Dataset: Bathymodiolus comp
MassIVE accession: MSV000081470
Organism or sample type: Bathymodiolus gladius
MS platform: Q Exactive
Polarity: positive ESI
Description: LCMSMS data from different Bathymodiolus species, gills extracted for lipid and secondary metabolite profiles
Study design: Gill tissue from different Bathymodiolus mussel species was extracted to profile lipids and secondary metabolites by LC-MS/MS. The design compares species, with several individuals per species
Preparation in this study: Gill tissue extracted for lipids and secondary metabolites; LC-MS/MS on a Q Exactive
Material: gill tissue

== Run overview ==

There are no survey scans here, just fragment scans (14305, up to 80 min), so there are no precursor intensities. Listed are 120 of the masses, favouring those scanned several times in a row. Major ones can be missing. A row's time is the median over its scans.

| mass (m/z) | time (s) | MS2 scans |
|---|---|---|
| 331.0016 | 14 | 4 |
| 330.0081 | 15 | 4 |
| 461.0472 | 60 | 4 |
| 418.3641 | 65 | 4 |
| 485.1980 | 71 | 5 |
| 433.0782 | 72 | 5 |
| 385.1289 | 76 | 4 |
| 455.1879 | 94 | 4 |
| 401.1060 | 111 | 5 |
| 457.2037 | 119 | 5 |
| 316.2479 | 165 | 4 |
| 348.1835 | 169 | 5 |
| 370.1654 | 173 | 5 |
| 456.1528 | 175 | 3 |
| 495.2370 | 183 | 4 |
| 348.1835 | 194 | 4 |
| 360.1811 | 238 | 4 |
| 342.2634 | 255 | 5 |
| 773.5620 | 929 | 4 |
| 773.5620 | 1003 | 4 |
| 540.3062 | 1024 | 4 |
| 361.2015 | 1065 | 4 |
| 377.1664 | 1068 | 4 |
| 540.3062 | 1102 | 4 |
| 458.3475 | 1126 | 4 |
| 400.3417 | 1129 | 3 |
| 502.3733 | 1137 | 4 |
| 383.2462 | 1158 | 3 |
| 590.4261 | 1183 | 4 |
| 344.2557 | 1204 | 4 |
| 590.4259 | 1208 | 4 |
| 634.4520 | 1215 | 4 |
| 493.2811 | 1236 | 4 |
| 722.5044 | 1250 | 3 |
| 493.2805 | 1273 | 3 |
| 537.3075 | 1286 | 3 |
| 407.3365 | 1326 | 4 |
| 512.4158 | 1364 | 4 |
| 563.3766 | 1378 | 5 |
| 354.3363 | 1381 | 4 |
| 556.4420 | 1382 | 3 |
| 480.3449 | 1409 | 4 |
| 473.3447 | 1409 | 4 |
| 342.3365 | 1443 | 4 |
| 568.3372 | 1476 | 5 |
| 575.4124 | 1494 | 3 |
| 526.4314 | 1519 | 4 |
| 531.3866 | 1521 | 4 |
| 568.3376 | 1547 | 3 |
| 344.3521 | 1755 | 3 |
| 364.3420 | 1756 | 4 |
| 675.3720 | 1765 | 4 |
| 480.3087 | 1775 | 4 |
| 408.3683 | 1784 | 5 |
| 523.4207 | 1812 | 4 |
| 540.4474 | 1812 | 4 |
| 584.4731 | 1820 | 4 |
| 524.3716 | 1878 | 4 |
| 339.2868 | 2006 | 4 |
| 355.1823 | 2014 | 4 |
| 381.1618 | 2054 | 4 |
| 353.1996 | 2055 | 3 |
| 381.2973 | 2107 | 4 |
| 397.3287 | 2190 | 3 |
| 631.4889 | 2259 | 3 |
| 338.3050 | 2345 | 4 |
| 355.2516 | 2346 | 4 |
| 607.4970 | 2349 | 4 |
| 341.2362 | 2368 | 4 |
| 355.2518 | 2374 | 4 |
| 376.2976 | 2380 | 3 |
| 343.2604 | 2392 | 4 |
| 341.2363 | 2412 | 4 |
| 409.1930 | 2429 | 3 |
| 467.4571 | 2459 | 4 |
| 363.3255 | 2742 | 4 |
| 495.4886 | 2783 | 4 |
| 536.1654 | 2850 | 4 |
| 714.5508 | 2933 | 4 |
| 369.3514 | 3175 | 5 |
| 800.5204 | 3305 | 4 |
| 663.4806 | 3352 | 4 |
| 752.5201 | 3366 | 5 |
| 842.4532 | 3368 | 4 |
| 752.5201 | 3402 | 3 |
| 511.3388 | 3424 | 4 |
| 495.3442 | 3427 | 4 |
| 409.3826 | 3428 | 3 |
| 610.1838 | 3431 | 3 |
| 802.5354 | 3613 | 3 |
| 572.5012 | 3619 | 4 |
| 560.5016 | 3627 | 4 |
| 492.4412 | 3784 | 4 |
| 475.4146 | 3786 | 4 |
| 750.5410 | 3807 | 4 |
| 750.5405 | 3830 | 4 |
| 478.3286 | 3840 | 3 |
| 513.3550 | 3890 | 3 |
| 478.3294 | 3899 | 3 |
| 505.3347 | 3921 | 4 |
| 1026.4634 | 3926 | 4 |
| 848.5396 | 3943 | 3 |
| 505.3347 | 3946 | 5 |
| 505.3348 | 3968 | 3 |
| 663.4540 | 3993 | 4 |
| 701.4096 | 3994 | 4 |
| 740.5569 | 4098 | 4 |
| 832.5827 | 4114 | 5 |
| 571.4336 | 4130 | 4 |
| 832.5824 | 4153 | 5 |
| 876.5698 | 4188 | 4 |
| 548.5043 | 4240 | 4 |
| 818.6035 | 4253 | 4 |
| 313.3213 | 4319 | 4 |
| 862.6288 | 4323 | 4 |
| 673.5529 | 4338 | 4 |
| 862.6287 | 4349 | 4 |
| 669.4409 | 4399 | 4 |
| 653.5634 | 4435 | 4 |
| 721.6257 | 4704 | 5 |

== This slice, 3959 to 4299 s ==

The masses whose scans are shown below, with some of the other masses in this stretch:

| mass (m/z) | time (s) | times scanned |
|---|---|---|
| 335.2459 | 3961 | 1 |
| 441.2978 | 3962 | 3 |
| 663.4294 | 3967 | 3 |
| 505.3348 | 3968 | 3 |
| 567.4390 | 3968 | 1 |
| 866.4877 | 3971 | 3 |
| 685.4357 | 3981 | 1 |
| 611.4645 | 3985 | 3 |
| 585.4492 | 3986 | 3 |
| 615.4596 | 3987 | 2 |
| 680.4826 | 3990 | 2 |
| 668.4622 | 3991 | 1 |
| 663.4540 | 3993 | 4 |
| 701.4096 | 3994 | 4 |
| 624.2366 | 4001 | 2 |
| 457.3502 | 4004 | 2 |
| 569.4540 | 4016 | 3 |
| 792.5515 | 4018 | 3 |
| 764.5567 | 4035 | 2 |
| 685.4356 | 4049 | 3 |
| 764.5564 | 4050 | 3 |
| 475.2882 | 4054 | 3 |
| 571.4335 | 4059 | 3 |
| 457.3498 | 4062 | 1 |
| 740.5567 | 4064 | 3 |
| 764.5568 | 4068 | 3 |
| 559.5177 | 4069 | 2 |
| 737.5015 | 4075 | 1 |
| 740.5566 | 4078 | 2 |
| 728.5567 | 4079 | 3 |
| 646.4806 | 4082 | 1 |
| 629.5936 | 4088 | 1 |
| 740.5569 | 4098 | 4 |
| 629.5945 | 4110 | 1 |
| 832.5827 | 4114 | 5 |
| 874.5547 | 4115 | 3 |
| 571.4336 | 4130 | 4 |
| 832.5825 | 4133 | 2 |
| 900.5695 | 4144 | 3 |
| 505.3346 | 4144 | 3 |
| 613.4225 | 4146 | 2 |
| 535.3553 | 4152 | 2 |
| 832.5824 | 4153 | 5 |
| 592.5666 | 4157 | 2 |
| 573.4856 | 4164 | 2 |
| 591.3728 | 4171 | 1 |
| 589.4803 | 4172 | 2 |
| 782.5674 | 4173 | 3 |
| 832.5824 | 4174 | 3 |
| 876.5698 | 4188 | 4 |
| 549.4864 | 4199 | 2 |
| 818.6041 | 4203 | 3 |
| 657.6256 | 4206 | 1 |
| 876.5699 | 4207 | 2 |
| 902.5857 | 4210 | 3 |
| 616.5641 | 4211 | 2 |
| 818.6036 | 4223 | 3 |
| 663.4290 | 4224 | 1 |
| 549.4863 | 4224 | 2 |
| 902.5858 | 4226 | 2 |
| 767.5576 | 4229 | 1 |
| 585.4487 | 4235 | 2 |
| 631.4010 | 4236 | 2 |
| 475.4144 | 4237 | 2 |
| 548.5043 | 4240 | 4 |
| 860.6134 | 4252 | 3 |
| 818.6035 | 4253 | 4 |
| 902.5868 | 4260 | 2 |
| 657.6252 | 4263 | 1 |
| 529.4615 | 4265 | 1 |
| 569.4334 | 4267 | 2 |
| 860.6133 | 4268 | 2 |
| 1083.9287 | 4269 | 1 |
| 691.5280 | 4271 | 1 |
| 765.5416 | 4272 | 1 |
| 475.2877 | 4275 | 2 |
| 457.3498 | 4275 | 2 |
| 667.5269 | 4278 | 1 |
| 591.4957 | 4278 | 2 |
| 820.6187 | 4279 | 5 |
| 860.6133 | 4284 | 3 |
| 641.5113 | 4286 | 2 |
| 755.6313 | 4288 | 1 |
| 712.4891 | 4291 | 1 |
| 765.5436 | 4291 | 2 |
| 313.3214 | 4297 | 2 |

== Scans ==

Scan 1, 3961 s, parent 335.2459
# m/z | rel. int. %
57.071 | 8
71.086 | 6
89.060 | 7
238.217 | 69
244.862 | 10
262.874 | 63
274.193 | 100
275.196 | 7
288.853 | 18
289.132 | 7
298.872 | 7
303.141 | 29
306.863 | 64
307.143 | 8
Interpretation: Low-mass fragments fit 89.060 C4H9O2+, 71.086 C5H11+.

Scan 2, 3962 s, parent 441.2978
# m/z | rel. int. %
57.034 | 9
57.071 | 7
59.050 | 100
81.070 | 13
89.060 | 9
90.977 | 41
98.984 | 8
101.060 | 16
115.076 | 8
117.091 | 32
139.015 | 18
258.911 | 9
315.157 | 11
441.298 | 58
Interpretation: Tentatively Diisononyl phthalate, CC(C)CCCCCCOC(=O)c1ccccc1C(=O)OCCCCCCC(C)C or a related isomer (C26H42O4, [M+Na]+).
Peak assignments: 57.034 C3H5O+; 57.071 C4H9+; 59.050 C3H7O+; 81.070 C6H9+; 101.060 C5H9O2+; 115.076 C6H11O2+; 117.091 C6H13O2+; 315.157 C17H24NaO4+; 441.298 precursor

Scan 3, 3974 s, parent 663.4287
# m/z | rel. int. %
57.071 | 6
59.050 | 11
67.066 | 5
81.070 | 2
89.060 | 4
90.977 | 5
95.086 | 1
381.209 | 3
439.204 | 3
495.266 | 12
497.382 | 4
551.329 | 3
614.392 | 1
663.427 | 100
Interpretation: Low-mass fragments fit 95.086 C7H11+, 89.060 C4H9O2+, 81.070 C6H9+. Possible markers: 89.060 (polyethylene glycol unit).

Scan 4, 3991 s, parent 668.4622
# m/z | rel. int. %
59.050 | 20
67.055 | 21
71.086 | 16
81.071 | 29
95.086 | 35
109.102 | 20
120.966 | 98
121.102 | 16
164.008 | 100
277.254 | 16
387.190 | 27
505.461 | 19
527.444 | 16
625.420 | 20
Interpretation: The ion is C35H68NNaO7P+. Likely class: Glycerophospholipids.
Peak assignments: 59.050 C3H7O+; 67.055 C5H7+; 71.086 C5H11+; 81.071 C6H9+; 95.086 C7H11+; 109.102 C8H13+; 121.102 C9H13+; 164.008 C2H8NNaO4P+; 277.254 C19H33O+; 505.461 C31H62NaO3+; 527.444 C33H60NaO3+

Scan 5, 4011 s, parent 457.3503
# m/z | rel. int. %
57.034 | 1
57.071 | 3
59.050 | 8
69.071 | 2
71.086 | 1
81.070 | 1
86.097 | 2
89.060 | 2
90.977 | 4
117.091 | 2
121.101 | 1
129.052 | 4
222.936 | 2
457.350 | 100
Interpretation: Low-mass fragments fit 121.101 C9H13+, 117.091 C6H13O2+, 89.060 C4H9O2+, 86.097 C5H12N+, 81.070 C6H9+, 71.086 C5H11+, 69.071 C5H9+, 57.034 C3H5O+. Possible markers: 89.060 (polyethylene glycol unit), 86.097 (leucine or isoleucine immonium).

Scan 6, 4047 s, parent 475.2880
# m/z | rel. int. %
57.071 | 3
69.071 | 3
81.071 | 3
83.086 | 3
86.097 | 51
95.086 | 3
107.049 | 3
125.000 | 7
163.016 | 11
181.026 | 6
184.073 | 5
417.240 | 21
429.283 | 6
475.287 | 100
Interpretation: Precursor loses CH2O2 to 429.283. Low-mass fragments fit 107.049 C7H7O+, 95.086 C7H11+, 86.097 C5H12N+, 83.086 C6H11+, 81.071 C6H9+, 69.071 C5H9+.

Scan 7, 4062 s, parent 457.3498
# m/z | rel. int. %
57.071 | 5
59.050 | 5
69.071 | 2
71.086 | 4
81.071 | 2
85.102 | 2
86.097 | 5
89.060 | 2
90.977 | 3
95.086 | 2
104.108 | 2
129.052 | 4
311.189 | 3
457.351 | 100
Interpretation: Low-mass fragments fit 104.108 C5H14NO+, 95.086 C7H11+, 89.060 C4H9O2+, 86.097 C5H12N+, 85.102 C6H13+, 81.071 C6H9+, 71.086 C5H11+, 69.071 C5H9+. Possible markers: 104.108 (choline), 89.060 (polyethylene glycol unit).

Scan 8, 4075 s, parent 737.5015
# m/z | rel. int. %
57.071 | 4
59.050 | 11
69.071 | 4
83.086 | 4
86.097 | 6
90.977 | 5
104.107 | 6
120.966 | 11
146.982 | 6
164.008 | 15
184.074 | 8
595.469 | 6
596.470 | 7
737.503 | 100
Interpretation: Low-mass fragments fit 104.107 C5H14NO+, 86.097 C5H12N+, 83.086 C6H11+, 69.071 C5H9+. Possible markers: 104.107 (choline).

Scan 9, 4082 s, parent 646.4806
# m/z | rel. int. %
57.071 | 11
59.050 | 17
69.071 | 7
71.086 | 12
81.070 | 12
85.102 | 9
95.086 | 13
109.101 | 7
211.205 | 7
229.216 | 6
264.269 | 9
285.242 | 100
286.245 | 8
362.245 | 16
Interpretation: Ion formula probably C35H69NO7P+.
Peak assignments: 57.071 C4H9+; 59.050 C3H7O+; 69.071 C5H9+; 71.086 C5H11+; 81.070 C6H9+; 85.102 C6H13+; 95.086 C7H11+; 109.101 C8H13+; 264.269 C18H34N+; 285.242 C17H33O3+

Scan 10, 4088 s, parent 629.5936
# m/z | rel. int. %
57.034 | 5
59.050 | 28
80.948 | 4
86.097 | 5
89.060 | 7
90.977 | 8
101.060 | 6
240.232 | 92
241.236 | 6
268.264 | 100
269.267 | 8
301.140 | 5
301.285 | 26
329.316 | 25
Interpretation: Low-mass fragments fit 101.060 C5H9O2+, 89.060 C4H9O2+.

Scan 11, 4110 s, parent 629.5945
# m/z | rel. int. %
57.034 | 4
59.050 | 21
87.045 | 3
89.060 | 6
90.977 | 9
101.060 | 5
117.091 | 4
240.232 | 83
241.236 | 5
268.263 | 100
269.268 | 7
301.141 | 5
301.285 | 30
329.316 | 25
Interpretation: Low-mass fragments fit 101.060 C5H9O2+, 89.060 C4H9O2+.

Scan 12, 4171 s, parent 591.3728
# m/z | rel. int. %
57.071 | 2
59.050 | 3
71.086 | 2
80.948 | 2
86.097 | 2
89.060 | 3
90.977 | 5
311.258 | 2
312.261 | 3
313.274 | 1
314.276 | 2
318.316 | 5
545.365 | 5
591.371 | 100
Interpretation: Low-mass fragments fit 89.060 C4H9O2+, 86.097 C5H12N+, 71.086 C5H11+. Possible markers: 89.060 (polyethylene glycol unit).

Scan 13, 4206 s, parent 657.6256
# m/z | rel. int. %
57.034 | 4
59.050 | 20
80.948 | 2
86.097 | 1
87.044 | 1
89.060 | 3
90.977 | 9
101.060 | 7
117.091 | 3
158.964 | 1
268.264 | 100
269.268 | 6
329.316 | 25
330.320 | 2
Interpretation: Ion formula probably C38H81N4O4+.
Peak assignments: 59.050 C3H7O+; 101.060 C5H9O2+; 268.264 C17H34NO+

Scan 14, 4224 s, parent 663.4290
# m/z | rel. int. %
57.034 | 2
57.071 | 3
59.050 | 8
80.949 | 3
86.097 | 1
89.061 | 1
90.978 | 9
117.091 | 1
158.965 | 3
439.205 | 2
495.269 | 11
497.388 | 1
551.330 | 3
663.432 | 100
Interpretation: Low-mass fragments fit 117.091 C6H13O2+.

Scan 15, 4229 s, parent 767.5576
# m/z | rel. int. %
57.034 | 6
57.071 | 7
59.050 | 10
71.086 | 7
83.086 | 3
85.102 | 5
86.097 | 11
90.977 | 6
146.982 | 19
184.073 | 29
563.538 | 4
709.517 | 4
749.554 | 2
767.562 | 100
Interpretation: Low-mass fragments fit 86.097 C5H12N+, 85.102 C6H13+, 83.086 C6H11+, 71.086 C5H11+.

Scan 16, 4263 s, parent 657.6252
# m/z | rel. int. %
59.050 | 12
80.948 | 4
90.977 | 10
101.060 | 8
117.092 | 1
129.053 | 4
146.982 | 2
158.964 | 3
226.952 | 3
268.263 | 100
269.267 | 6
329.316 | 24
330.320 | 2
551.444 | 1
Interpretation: Ion formula probably C38H81N4O4+.
Peak assignments: 59.050 C3H7O+; 101.060 C5H9O2+; 329.316 C19H41N2O2+

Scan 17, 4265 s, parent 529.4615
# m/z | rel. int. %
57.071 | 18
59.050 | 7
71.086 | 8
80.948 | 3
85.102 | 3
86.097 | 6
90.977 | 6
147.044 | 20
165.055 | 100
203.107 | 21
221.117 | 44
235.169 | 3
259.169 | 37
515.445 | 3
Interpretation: The ion is C35H61O3+.
Peak assignments: 57.071 C4H9+; 59.050 C3H7O+; 71.086 C5H11+; 147.044 C9H7O2+; 165.055 C9H9O3+; 203.107 C13H15O2+; 221.117 C13H17O3+; 259.169 C17H23O2+

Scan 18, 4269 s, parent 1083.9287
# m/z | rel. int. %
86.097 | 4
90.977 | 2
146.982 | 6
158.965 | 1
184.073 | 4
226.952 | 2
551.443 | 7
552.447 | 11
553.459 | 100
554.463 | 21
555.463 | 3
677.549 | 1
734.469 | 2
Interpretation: The ion is C70H124NaO6+. This ion alone may not settle the call. Some main peaks are unassigned, so the spectrum may be mixed.

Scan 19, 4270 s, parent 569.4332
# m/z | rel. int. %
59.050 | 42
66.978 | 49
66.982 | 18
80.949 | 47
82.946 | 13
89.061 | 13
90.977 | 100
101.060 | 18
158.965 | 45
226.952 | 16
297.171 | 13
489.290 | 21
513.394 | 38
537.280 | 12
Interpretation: Ion formula probably C35H62KO3+. This ion alone may not settle the call.

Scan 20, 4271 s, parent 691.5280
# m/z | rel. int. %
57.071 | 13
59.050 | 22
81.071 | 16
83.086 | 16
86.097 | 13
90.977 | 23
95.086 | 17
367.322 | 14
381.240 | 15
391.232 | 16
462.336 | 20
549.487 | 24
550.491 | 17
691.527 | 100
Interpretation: Low-mass fragments fit 95.086 C7H11+, 86.097 C5H12N+, 83.086 C6H11+, 81.071 C6H9+.

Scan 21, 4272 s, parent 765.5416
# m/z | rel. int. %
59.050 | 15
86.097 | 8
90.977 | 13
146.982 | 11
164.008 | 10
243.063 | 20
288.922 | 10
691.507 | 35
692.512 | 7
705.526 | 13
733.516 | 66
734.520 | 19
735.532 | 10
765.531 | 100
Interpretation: Low-mass fragments fit 86.097 C5H12N+.

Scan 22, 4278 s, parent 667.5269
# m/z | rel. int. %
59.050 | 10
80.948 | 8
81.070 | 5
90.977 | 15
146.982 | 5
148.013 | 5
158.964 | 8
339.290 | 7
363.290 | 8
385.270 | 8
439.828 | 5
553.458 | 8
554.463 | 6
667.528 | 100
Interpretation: Low-mass fragments fit 81.070 C6H9+.

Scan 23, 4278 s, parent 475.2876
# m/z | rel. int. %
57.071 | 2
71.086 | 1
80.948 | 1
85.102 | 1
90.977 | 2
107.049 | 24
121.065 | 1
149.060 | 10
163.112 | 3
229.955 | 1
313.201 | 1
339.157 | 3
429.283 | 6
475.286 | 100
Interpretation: Precursor loses CH2O2 to 429.283. Low-mass fragments fit 163.112 C11H15O+, 107.049 C7H7O+, 85.102 C6H13+, 71.086 C5H11+. Formula candidates: C28H43O4S+ 0.48.

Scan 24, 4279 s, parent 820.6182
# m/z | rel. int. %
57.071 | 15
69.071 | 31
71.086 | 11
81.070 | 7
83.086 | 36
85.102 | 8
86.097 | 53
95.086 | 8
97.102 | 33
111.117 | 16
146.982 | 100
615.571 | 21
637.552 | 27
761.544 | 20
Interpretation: Tentatively the lipid PC O-38:3 (C46H88NO7P, [M+Na]+).
Peak assignments: 57.071 C4H9+; 69.071 C5H9+; 71.086 C5H11+; 81.070 C6H9+; 83.086 C6H11+; 85.102 C6H13+; 86.097 C5H12N+; 95.086 C7H11+; 97.102 C7H13+; 111.117 C8H15+; 146.982 C2H5NaO4P+; 615.571 C39H76NaO3+

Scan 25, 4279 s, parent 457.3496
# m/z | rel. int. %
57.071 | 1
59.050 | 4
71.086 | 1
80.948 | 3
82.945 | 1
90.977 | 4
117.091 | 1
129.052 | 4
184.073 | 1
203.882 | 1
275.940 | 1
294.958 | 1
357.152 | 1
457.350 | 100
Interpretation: Low-mass fragments fit 117.091 C6H13O2+, 71.086 C5H11+.

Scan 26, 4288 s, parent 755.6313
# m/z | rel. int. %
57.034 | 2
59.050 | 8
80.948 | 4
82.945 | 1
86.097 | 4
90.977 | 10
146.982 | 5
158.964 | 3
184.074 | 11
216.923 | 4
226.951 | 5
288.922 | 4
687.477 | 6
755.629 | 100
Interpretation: Low-mass fragments fit 86.097 C5H12N+, 57.034 C3H5O+.

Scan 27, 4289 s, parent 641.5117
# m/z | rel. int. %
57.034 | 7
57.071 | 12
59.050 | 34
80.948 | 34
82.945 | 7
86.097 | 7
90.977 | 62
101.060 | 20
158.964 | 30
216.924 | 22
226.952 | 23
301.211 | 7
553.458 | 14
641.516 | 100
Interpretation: Low-mass fragments fit 101.060 C5H9O2+, 86.097 C5H12N+, 57.071 C4H9+.

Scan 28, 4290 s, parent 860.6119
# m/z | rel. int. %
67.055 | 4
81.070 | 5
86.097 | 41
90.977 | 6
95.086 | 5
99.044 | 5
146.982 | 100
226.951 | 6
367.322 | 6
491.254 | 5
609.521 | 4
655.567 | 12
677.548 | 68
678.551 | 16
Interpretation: Ion formula probably C48H88NNaO8P+.
Peak assignments: 81.070 C6H9+; 86.097 C5H12N+; 95.086 C7H11+; 99.044 C5H7O2+; 146.982 C2H5NaO4P+; 367.322 C23H43O3+; 491.254 C25H41NaO6P+

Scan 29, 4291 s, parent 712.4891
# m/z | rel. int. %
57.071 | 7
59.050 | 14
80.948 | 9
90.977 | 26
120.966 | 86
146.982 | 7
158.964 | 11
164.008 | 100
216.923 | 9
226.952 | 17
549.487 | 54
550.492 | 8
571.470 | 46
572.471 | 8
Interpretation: C37H72NNaO8P+; most likely C37H72NO8P as [M+Na]+. No structure assigned. Likely class: Glycerophospholipids.
Peak assignments: 57.071 C4H9+; 59.050 C3H7O+; 146.982 C2H5NaO4P+; 164.008 C2H8NNaO4P+; 549.487 C33H66NaO4+; 571.470 C35H64NaO4+

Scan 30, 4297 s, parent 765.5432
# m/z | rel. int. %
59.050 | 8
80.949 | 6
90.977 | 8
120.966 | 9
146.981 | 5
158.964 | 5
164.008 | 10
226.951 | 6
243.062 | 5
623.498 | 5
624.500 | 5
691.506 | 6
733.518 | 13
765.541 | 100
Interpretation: Precursor loses CH4O to 733.518.

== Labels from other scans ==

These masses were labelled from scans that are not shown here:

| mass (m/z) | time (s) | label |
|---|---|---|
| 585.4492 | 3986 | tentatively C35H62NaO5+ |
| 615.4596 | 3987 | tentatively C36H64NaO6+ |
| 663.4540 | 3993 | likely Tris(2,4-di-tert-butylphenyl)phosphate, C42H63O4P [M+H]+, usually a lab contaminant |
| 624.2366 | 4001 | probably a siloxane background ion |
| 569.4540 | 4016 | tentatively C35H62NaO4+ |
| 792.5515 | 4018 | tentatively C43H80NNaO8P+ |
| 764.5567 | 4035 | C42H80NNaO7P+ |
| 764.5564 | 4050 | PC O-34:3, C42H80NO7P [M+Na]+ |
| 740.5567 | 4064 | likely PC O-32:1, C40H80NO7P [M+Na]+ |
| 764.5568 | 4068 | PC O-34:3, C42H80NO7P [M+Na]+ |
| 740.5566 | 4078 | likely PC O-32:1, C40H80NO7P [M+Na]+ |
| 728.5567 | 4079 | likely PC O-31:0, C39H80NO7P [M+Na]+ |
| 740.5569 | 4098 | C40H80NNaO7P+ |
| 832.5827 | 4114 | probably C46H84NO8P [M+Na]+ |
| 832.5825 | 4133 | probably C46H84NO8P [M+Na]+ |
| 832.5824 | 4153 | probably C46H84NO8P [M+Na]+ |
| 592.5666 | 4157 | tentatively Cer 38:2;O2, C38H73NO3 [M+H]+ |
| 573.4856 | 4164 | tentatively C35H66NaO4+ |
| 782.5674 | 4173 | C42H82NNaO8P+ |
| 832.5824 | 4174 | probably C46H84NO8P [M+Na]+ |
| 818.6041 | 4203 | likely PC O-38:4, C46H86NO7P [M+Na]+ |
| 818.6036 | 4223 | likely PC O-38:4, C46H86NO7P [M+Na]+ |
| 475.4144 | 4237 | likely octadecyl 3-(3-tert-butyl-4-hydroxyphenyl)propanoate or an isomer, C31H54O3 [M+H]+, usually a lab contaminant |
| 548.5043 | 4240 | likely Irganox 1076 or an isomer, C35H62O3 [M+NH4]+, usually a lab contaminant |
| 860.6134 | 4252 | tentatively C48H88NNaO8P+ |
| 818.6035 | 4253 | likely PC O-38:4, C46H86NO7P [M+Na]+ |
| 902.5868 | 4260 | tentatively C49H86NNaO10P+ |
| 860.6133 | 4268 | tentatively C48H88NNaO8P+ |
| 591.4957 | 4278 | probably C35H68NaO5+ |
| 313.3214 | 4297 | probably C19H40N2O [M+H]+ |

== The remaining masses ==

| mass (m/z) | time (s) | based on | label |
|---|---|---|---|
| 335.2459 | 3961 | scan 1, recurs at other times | unlabelled (perhaps background, or a peak's tail) |
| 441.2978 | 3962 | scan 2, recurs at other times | tentatively Diisononyl phthalate or an isomer, C26H42O4 [M+Na]+, usually a lab contaminant (perhaps background, or a peak's tail) |
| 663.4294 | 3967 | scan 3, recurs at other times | unlabelled (perhaps background, or a peak's tail) |
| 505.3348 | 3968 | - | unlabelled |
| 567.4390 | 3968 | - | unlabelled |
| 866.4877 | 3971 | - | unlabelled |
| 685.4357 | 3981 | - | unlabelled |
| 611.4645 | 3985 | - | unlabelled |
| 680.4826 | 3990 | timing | probably [M+NH4]+ of the molecule that gives 663.4540 (likely Tris(2,4-di-tert-butylphenyl)phosphate), usually a lab contaminant |
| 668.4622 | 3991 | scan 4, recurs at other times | C35H68NNaO7P+ (perhaps background, or a peak's tail) |
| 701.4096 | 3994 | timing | probably [M+K]+ of the molecule that gives 663.4540 (likely Tris(2,4-di-tert-butylphenyl)phosphate), usually a lab contaminant |
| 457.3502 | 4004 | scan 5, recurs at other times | unlabelled (perhaps background, or a peak's tail) |
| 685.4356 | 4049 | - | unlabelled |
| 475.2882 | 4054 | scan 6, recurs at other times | unlabelled (perhaps background, or a peak's tail) |
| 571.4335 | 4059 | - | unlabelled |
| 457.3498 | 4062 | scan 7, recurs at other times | unlabelled (perhaps background, or a peak's tail) |
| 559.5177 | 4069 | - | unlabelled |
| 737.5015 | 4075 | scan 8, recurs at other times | unlabelled (perhaps background, or a peak's tail) |
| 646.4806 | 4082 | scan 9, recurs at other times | tentatively C35H69NO7P+ (perhaps background, or a peak's tail) |
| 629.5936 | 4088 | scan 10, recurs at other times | unlabelled (perhaps background, or a peak's tail) |
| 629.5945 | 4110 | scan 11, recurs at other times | unlabelled (perhaps background, or a peak's tail) |
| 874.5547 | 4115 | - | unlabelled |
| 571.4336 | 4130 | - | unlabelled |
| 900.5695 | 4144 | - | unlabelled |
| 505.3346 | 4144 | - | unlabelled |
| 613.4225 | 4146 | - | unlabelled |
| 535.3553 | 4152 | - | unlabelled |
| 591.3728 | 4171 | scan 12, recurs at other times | unlabelled (perhaps background, or a peak's tail) |
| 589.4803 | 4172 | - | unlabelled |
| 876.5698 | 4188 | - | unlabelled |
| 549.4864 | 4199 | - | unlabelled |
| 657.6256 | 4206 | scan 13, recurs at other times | tentatively C38H81N4O4+ (perhaps background, or a peak's tail) |
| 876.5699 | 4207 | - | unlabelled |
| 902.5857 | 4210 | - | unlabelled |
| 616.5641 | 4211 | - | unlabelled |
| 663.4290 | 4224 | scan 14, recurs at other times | unlabelled (perhaps background, or a peak's tail) |
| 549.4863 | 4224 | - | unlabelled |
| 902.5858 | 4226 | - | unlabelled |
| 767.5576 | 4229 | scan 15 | unlabelled |
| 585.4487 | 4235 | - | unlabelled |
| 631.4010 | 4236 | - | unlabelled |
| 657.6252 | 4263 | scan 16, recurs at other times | tentatively C38H81N4O4+ (perhaps background, or a peak's tail) |
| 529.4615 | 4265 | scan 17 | C35H61O3+ |
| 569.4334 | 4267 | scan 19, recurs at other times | tentatively C35H62KO3+ (perhaps background, or a peak's tail) |
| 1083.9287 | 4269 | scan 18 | probably C70H124NaO6+ (the spectrum may be mixed) |
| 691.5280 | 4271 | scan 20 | unlabelled |
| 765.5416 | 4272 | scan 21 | unlabelled |
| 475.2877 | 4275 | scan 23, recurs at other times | unlabelled (perhaps background, or a peak's tail) |
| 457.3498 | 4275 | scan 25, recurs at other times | unlabelled (perhaps background, or a peak's tail) |
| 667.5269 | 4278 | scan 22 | unlabelled |
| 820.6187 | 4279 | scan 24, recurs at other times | tentatively PC O-38:3, C46H88NO7P [M+Na]+ (perhaps background, or a peak's tail) |
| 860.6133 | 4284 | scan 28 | tentatively C48H88NNaO8P+ |
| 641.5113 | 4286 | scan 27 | unlabelled |
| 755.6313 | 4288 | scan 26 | unlabelled |
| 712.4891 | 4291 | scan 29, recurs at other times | probably C37H72NO8P [M+Na]+ (perhaps background, or a peak's tail) |
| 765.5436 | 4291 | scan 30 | unlabelled |

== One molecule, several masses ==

- At 3993 s, 3 masses probably come from one molecule, likely Tris(2,4-di-tert-butylphenyl)phosphate (C42H63O4P), usually a lab contaminant: 663.4540 [M+H]+, 680.4826 [M+NH4]+ and 701.4096 [M+K]+.